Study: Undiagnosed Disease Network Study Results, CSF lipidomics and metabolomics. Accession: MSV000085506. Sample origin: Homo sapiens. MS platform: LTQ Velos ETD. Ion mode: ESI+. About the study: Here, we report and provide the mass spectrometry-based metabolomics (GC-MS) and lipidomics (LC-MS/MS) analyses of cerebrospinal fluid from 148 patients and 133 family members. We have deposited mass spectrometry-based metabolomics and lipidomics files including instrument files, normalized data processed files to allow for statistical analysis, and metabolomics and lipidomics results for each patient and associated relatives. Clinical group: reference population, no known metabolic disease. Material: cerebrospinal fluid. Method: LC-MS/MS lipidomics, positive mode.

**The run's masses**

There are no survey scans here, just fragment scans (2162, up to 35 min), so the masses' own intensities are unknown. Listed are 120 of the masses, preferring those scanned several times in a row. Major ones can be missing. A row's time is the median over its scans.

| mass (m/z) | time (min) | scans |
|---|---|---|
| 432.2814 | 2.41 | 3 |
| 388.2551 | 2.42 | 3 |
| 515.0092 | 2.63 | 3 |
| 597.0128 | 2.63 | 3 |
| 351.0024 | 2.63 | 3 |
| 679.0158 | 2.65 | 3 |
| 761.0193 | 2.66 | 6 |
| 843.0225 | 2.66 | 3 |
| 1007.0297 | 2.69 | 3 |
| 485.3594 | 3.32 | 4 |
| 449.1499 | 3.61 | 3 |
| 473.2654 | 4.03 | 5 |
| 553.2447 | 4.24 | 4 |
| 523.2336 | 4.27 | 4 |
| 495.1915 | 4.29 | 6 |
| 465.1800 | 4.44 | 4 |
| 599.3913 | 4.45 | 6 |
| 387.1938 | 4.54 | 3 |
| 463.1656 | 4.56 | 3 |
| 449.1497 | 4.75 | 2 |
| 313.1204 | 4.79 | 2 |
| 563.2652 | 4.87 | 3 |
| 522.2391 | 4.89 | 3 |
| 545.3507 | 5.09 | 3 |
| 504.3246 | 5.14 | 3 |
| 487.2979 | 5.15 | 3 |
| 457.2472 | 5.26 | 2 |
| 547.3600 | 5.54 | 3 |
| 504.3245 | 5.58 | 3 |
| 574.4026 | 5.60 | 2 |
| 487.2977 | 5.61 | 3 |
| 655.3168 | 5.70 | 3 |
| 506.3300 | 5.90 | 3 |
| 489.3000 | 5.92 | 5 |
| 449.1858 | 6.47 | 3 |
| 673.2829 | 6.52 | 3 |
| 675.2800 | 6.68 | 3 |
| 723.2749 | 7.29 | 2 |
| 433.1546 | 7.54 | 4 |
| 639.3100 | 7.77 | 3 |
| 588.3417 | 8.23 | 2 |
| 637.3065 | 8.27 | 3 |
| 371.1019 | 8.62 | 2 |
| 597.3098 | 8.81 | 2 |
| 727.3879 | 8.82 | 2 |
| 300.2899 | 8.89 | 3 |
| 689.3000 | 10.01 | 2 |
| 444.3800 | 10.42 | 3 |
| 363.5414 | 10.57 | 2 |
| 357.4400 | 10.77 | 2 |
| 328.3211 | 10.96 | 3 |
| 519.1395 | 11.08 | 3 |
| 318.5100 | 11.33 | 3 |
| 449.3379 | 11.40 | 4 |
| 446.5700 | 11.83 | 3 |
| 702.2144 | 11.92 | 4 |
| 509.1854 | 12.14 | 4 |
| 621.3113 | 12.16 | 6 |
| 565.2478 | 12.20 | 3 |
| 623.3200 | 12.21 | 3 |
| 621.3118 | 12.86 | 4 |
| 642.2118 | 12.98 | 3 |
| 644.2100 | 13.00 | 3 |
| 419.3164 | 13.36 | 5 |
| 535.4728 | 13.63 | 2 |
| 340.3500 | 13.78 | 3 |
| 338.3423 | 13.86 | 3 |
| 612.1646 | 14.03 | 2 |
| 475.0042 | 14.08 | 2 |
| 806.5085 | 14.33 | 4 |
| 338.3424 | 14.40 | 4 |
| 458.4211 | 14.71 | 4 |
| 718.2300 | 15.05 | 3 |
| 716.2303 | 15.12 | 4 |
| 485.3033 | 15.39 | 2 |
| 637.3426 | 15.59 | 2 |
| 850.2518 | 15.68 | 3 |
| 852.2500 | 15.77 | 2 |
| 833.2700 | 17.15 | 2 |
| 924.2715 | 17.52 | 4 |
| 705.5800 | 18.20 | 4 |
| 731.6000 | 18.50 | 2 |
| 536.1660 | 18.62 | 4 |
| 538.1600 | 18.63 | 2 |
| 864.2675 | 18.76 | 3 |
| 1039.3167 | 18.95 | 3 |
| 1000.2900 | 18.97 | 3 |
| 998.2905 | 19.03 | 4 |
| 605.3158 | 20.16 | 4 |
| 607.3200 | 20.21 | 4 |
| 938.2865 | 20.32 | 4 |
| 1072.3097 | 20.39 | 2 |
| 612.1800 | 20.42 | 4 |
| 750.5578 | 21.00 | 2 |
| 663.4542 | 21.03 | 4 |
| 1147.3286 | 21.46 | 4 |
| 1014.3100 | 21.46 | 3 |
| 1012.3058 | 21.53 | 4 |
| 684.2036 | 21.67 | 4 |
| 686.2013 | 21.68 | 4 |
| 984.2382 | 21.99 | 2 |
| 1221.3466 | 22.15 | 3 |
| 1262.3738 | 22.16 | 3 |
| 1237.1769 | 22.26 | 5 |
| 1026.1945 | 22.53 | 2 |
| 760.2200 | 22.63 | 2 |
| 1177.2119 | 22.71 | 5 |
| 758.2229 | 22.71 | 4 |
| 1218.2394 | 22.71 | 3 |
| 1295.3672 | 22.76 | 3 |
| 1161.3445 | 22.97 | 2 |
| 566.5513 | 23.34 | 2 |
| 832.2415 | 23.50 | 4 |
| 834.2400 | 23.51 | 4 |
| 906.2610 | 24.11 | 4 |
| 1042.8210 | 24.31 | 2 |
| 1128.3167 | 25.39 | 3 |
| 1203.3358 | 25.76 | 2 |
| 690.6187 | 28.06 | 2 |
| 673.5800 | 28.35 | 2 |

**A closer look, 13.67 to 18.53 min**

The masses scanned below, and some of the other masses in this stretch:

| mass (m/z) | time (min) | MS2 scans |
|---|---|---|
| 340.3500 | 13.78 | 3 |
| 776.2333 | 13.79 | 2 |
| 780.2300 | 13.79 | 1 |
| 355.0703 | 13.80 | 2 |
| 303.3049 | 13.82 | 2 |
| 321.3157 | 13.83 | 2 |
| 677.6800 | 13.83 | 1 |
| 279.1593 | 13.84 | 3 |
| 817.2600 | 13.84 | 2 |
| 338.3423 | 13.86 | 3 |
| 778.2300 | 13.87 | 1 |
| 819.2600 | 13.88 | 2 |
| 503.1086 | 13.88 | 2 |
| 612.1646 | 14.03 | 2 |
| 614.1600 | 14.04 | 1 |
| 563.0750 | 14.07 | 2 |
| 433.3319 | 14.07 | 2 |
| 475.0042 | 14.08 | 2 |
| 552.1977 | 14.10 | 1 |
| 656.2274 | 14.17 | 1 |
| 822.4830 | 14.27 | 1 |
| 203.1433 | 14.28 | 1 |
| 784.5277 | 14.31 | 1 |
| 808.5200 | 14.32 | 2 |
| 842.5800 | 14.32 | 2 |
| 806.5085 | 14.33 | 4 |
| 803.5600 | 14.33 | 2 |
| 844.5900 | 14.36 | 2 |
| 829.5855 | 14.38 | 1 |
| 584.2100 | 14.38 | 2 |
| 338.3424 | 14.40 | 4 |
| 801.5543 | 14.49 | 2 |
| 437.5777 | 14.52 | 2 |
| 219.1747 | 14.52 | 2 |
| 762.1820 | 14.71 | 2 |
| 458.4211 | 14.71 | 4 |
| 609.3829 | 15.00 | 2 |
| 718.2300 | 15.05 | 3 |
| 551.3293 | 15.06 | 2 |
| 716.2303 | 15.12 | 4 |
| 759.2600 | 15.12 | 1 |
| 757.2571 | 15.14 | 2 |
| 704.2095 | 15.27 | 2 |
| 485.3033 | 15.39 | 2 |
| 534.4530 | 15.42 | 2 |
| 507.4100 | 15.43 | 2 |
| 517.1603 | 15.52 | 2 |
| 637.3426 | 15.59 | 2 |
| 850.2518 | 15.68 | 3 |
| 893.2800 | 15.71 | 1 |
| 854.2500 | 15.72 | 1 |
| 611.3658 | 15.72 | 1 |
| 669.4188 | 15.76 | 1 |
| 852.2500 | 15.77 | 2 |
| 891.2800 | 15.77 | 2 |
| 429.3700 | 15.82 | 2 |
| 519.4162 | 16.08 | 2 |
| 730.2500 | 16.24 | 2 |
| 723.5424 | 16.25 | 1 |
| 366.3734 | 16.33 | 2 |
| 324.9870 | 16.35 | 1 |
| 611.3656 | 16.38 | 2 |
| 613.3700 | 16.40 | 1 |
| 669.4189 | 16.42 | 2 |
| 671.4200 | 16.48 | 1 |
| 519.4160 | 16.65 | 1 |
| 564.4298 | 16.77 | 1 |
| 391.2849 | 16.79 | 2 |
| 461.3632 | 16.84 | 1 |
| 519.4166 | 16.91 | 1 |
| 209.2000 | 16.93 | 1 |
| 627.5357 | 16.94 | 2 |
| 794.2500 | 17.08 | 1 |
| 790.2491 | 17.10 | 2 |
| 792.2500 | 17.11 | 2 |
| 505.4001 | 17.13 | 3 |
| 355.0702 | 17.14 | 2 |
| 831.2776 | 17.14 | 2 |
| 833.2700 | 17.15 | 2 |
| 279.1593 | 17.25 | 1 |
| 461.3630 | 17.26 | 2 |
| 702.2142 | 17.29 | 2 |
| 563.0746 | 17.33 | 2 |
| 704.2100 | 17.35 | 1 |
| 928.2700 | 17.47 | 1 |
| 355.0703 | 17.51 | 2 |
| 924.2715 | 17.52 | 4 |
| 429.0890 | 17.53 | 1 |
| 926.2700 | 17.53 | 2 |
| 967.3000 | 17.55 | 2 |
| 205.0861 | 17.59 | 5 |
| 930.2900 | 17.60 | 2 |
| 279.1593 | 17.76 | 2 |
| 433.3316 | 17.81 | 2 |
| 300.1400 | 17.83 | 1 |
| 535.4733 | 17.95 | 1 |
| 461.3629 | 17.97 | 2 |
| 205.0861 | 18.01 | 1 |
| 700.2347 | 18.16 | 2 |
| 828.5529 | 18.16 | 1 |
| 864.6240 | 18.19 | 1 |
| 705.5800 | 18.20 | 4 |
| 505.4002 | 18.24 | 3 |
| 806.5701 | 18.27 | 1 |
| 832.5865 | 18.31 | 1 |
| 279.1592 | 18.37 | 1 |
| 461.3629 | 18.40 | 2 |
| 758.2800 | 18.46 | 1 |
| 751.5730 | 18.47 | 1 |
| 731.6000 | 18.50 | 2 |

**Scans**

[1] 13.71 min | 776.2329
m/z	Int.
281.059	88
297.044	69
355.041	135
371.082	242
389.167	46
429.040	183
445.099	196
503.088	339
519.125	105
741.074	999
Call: Likely siloxane background ion. This scan alone may not settle the call. Estimated probability 0.93.

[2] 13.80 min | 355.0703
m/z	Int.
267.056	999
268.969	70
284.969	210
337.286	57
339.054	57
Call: Likely siloxane background ion. This scan alone may not settle the call. Estimated probability 0.93.

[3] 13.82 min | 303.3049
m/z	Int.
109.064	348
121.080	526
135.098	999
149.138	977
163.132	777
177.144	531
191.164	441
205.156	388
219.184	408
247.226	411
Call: Ion formula C22H39+; adduct and structure open. This scan alone may not settle the call. Much of the strong signal is not assigned to this ion.

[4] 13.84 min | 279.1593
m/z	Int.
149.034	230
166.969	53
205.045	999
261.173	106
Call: Best ion formula, uncertain: C16H23O4+. This scan alone may not settle the call. Much of the strong signal is not assigned to this ion.

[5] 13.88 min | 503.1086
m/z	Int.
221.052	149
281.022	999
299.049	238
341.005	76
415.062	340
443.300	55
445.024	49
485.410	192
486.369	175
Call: Likely siloxane background ion. This scan alone may not settle the call. Estimated probability 0.93.

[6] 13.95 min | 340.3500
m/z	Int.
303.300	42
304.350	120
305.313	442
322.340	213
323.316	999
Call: Neutral losses: H2O to 322.340, H2O + NH3 to 305.313.

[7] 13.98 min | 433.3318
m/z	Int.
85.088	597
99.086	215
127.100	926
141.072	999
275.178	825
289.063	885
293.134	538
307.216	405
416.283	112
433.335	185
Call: Best ion formula, uncertain: C27H45O4+. This scan alone may not settle the call. Much of the strong signal is not assigned to this ion.

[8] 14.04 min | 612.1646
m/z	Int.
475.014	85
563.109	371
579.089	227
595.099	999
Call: Likely siloxane background ion. This scan alone may not settle the call. Estimated probability 0.93.

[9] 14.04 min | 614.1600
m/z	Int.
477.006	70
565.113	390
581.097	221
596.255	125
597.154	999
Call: Likely siloxane background ion. This scan alone may not settle the call. Estimated probability 0.93.

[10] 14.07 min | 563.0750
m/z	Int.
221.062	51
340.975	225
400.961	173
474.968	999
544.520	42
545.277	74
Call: Likely inorganic or metal-containing ion. Estimated probability 0.80.

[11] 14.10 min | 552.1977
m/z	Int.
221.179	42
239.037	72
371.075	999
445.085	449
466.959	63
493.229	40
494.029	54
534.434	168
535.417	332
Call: Likely siloxane background ion. This scan alone may not settle the call. Estimated probability 0.93.

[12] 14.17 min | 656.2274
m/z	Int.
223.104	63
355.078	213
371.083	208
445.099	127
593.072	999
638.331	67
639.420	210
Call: Likely siloxane background ion. This scan alone may not settle the call. Estimated probability 0.93.

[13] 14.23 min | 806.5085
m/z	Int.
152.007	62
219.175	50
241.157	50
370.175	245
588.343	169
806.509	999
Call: [M+Na]+ of C48H69N3O6; a weak lead is CC(C)Cc1cc(Cn2c(=O)n(Cc3cc(CC(C)C)c(O)c(C(C)(C)C)c3)c(=O)n(Cc3cc(CC(C)C)c(O)c(C(C)(C)C)c3)c2=O)cc(C(C)(C)C)c1O or something close to it. Estimated probability 0.51. Class: Benzene and substituted derivatives.
Peak formulas, by exact mass: 152.007 C3H3N3NaO3+; 219.175 C15H23O+; 806.509 C48H69N3NaO6+ (precursor)

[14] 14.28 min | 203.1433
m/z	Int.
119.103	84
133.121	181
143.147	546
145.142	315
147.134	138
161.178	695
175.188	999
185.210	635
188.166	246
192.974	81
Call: Best ion formula, uncertain: C14H19O+. This scan alone may not settle the call. Much of the strong signal is not assigned to this ion.

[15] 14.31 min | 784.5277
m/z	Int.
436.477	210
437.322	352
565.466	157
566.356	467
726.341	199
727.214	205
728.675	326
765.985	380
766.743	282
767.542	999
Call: Appears at about the same time as scan 13, and the two masses fit one molecule, C48H69N3O6, as [M+Na]+ there and [M+H]+ here. That would make the ion C48H70N3O6+.

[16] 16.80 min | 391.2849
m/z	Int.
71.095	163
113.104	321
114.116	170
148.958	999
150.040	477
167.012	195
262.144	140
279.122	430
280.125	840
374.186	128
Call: Best ion formula, uncertain: C24H39O4+. This scan alone may not settle the call. Much of the strong signal is not assigned to this ion.

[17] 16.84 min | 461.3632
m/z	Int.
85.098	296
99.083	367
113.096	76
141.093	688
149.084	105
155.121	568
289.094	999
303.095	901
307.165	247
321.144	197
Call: Best ion formula, uncertain: C29H49O4+. This scan alone may not settle the call. Much of the strong signal is not assigned to this ion.

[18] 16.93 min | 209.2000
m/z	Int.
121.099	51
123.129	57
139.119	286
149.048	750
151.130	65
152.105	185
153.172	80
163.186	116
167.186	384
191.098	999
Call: Ion formula C13H25N2+; adduct and structure open. This scan alone may not settle the call. Much of the strong signal is not assigned to this ion.

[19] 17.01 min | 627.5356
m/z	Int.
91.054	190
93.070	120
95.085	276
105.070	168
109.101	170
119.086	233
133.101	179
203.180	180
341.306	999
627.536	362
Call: Best ion formula, uncertain: C41H71O4+.
Peak formulas, by exact mass: 91.054 C7H7+; 93.070 C7H9+; 95.085 C7H11+; 105.070 C8H9+; 109.101 C8H13+; 119.086 C9H11+; 133.101 C10H13+; 203.180 C15H23+; 341.306 C21H41O3+; 627.536 C41H71O4+ (precursor)

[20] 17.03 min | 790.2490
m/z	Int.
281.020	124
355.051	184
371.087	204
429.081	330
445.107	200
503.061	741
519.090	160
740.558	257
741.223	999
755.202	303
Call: Likely siloxane background ion. This scan alone may not settle the call. Estimated probability 0.93.

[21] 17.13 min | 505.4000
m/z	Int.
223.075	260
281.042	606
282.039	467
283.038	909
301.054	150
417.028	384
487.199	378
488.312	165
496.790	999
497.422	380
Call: Best ion formula, uncertain: C30H53N2O4+. This scan alone may not settle the call. Much of the strong signal is not assigned to this ion.

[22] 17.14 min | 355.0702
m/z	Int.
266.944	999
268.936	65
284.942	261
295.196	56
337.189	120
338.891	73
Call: Likely siloxane background ion. This scan alone may not settle the call. Estimated probability 0.93.

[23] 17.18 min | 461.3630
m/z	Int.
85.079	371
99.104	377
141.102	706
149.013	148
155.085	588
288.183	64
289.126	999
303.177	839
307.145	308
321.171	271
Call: Best ion formula, uncertain: C29H49O4+. This scan alone may not settle the call. Much of the strong signal is not assigned to this ion.

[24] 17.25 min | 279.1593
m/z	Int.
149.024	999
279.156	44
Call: C16H23O4+; most likely C16H22O4 as [M+H]+. No structure assigned. Estimated probability 0.86.
Peak formulas, by exact mass: 149.024 C8H5O3+

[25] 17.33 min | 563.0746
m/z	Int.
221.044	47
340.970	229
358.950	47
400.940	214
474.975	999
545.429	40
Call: Likely inorganic or metal-containing ion. This scan alone may not settle the call. Estimated probability 0.78.

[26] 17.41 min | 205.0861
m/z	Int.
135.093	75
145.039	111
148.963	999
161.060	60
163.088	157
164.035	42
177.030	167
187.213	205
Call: Best ion formula, uncertain: C12H13O3+. This scan alone may not settle the call. Much of the strong signal is not assigned to this ion.

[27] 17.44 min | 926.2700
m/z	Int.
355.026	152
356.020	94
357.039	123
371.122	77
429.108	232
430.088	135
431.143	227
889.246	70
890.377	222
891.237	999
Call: Likely siloxane background ion. This scan alone may not settle the call. Estimated probability 0.93.

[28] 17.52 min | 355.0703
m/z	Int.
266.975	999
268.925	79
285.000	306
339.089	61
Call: Likely siloxane background ion. This scan alone may not settle the call. Estimated probability 0.93.

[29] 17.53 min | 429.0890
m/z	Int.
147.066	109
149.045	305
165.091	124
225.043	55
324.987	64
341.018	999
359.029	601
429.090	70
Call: Likely siloxane background ion. Estimated probability 0.95.

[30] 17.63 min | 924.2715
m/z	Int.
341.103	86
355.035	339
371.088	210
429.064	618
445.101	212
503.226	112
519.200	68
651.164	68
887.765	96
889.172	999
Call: Likely siloxane background ion. This scan alone may not settle the call. Estimated probability 0.93.

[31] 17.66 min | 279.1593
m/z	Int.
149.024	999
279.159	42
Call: C16H23O4+; most likely C16H22O4 as [M+H]+. No structure assigned. Estimated probability 0.86.
Peak formulas, by exact mass: 149.024 C8H5O3+; 279.159 C16H23O4+ (precursor)

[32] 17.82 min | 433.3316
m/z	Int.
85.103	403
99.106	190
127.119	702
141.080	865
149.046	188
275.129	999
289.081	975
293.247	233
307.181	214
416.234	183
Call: Best ion formula, uncertain: C27H45O4+. This scan alone may not settle the call. Much of the strong signal is not assigned to this ion.

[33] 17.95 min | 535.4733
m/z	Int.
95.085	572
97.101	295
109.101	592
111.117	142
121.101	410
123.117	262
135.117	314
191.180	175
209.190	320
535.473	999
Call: Best ion formula, uncertain: C34H63O4+.
Peak formulas, by exact mass: 95.085 C7H11+; 97.101 C7H13+; 109.101 C8H13+; 111.117 C8H15+; 121.101 C9H13+; 123.117 C9H15+; 135.117 C10H15+; 191.180 C14H23+; 209.190 C14H25O+; 535.473 C34H63O4+ (precursor)

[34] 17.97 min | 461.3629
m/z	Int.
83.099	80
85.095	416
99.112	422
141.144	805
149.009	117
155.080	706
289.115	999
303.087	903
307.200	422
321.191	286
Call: Ion formula C29H49O4+; adduct and structure open. This scan alone may not settle the call. Much of the strong signal is not assigned to this ion.

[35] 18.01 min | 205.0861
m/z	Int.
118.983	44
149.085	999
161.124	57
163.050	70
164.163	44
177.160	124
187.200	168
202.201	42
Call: Ion formula C12H13O3+; adduct and structure open. This scan alone may not settle the call. Much of the strong signal is not assigned to this ion.

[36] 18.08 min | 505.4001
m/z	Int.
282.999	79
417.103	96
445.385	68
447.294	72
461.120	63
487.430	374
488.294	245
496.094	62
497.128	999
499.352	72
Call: Best ion formula, uncertain: C30H53N2O4+. This scan alone may not settle the call. Much of the strong signal is not assigned to this ion.

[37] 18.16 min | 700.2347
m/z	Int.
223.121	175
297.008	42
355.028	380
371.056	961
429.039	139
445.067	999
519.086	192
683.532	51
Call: Likely siloxane background ion. This scan alone may not settle the call. Estimated probability 0.93.

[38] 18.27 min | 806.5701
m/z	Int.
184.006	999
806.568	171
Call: Best ion formula, uncertain: C46H81NO8P+. This scan alone may not settle the call.

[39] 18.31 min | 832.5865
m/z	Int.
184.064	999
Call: Ion formula C48H83NO8P+; adduct and structure open. This scan alone may not settle the call. Estimated probability 0.92.

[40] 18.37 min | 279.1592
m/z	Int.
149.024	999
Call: C16H23O4+; most likely C16H22O4 as [M+H]+. No structure assigned. Estimated probability 0.88.
Peak formulas, by exact mass: 149.024 C8H5O3+

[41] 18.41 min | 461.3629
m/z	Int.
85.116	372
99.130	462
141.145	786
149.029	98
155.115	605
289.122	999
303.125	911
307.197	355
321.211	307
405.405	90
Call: Ion formula C29H49O4+; adduct and structure open. This scan alone may not settle the call. Much of the strong signal is not assigned to this ion.

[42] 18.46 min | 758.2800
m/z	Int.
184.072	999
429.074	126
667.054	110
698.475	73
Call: Likely siloxane background ion. This scan alone may not settle the call. Estimated probability 0.93.

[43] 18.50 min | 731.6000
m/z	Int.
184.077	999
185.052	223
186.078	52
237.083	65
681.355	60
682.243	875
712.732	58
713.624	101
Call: Best ion formula, uncertain: C41H82N2O6P+. What was isolated is the M+2 isotope of that ion. Estimated probability 0.50.

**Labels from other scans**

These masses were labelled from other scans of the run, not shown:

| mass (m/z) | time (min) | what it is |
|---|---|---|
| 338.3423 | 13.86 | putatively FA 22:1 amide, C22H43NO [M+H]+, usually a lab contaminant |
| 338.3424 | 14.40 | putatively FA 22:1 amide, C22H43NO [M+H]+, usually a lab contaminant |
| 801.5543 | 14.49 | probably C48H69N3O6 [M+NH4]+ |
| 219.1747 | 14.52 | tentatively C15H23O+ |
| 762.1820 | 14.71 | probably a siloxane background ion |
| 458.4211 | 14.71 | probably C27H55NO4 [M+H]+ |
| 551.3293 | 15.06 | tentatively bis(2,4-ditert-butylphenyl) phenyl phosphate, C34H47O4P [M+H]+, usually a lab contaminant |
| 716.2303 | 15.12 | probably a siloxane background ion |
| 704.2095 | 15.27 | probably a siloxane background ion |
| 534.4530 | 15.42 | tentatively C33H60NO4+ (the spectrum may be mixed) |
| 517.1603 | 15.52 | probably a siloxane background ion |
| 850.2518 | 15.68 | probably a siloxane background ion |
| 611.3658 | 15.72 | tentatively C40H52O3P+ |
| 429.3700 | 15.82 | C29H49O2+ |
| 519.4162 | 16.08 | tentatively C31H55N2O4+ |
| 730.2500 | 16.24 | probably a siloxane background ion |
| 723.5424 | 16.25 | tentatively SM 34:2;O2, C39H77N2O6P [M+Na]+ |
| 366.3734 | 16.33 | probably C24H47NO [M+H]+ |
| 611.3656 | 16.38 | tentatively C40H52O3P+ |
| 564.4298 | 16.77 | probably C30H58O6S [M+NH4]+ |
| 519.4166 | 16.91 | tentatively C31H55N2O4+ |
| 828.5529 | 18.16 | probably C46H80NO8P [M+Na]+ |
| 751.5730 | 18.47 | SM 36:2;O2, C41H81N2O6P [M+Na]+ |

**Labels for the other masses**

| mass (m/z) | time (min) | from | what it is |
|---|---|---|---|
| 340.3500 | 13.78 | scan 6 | no label |
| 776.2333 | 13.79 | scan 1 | probably a siloxane background ion |
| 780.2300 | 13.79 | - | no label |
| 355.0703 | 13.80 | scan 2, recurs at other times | probably a siloxane background ion (perhaps background, or a peak's tail) |
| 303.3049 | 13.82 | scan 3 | probably C22H39+ (the spectrum may be mixed) |
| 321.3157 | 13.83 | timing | probably [M+H-NH3]+ of the molecule that gives 338.3423 (putatively FA 22:1 amide), usually a lab contaminant |
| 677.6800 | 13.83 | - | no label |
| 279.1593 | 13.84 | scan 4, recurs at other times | tentatively C16H23O4+ (the spectrum may be mixed) (perhaps background, or a peak's tail) |
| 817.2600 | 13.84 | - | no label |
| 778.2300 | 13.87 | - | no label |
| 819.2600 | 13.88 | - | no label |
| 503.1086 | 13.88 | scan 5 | probably a siloxane background ion |
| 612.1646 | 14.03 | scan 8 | probably a siloxane background ion |
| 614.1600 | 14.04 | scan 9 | probably a siloxane background ion |
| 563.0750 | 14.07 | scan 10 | probably an inorganic or metal-containing ion |
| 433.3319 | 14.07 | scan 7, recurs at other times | tentatively C27H45O4+ (the spectrum may be mixed) (perhaps background, or a peak's tail) |
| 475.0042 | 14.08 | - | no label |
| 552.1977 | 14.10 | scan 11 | probably a siloxane background ion |
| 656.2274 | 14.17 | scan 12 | probably a siloxane background ion |
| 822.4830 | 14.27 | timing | probably [M+K]+ of the molecule that gives 806.5085 (C48H69N3O6), usually a lab contaminant |
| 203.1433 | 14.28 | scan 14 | tentatively C14H19O+ (the spectrum may be mixed) |
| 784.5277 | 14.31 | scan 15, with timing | probably [M+H]+ of the molecule that gives 806.5085 (C48H69N3O6), usually a lab contaminant |
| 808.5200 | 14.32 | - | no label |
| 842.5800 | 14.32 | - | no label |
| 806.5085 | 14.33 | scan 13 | tentatively CC(C)Cc1cc(Cn2c(=O)n(Cc3cc(CC(C)C)c(O)c(C(C)(C)C)c3)c(=O)n(Cc3cc(CC(C)C)c(O)c(C(C)(C)C)c3)c2=O)cc(C(C)(C)C)c1O or an isomer, C48H69N3O6 [M+Na]+, usually a lab contaminant |
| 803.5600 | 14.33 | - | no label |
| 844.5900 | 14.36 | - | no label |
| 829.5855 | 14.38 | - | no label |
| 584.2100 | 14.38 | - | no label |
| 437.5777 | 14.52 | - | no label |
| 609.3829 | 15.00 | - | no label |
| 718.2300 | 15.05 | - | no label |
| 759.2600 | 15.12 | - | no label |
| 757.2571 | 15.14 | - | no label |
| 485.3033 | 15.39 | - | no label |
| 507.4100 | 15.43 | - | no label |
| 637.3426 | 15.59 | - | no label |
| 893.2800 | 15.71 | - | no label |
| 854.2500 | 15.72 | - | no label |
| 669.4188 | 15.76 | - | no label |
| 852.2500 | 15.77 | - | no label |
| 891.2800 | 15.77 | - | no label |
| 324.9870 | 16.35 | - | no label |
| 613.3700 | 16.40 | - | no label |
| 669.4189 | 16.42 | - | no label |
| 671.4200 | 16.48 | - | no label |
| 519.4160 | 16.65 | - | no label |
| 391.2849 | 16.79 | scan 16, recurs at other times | tentatively C24H39O4+ (the spectrum may be mixed) (perhaps background, or a peak's tail) |
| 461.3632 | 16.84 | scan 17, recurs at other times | tentatively C29H49O4+ (the spectrum may be mixed) (perhaps background, or a peak's tail) |
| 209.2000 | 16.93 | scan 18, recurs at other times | probably C13H25N2+ (the spectrum may be mixed) (perhaps background, or a peak's tail) |
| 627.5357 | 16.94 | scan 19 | tentatively C41H71O4+ |
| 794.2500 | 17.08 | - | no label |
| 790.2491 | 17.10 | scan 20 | probably a siloxane background ion |
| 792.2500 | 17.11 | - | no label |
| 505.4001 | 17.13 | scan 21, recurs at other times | tentatively C30H53N2O4+ (the spectrum may be mixed) (perhaps background, or a peak's tail) |
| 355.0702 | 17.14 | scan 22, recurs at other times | probably a siloxane background ion (perhaps background, or a peak's tail) |
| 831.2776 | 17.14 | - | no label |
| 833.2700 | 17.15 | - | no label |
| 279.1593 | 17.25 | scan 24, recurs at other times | probably C16H22O4 [M+H]+ (perhaps background, or a peak's tail) |
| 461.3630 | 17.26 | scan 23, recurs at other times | tentatively C29H49O4+ (the spectrum may be mixed) (perhaps background, or a peak's tail) |
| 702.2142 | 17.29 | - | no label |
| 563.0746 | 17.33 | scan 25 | probably an inorganic or metal-containing ion |
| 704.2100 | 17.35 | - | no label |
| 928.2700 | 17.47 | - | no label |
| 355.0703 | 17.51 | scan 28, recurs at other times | probably a siloxane background ion (perhaps background, or a peak's tail) |
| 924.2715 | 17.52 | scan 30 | probably a siloxane background ion |
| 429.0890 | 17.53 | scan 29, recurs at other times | probably a siloxane background ion (perhaps background, or a peak's tail) |
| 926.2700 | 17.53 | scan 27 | probably a siloxane background ion |
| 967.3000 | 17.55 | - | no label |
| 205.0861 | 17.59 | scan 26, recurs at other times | tentatively C12H13O3+ (the spectrum may be mixed) (perhaps background, or a peak's tail) |
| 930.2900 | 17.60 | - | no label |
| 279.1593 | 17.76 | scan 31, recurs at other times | probably C16H22O4 [M+H]+ (perhaps background, or a peak's tail) |
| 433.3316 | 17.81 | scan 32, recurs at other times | tentatively C27H45O4+ (the spectrum may be mixed) (perhaps background, or a peak's tail) |
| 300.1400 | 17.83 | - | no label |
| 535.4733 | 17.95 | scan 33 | tentatively C34H63O4+ |
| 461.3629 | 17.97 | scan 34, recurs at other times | probably C29H49O4+ (the spectrum may be mixed) (perhaps background, or a peak's tail) |
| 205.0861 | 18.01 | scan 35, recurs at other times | probably C12H13O3+ (the spectrum may be mixed) (perhaps background, or a peak's tail) |
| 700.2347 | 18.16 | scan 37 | probably a siloxane background ion |
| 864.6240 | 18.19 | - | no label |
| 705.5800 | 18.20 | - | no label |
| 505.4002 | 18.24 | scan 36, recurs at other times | tentatively C30H53N2O4+ (the spectrum may be mixed) (perhaps background, or a peak's tail) |
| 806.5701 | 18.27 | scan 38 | tentatively C46H81NO8P+ |
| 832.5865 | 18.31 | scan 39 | probably C48H83NO8P+ |
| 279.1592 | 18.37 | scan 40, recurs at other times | probably C16H22O4 [M+H]+ (perhaps background, or a peak's tail) |
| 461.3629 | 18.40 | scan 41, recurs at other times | probably C29H49O4+ (the spectrum may be mixed) (perhaps background, or a peak's tail) |
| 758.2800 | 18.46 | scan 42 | probably a siloxane background ion |
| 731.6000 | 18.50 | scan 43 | perhaps an isotope peak of C41H82N2O6P+ |

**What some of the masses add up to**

- At 13.86 min, 2 masses probably come from one molecule, putatively FA 22:1 amide (C22H43NO), usually a lab contaminant: 338.3423 [M+H]+ and 321.3157 [M+H-NH3]+.
- At 14.33 min, 3 masses probably come from one molecule, tentatively CC(C)Cc1cc(Cn2c(=O)n(Cc3cc(CC(C)C)c(O)c(C(C)(C)C)c3)c(=O)n(Cc3cc(CC(C)C)c(O)c(C(C)(C)C)c3)c2=O)cc(C(C)(C)C)c1O or an isomer (C48H69N3O6), usually a lab contaminant: 806.5085 [M+Na]+, 784.5277 [M+H]+ and 822.4830 [M+K]+.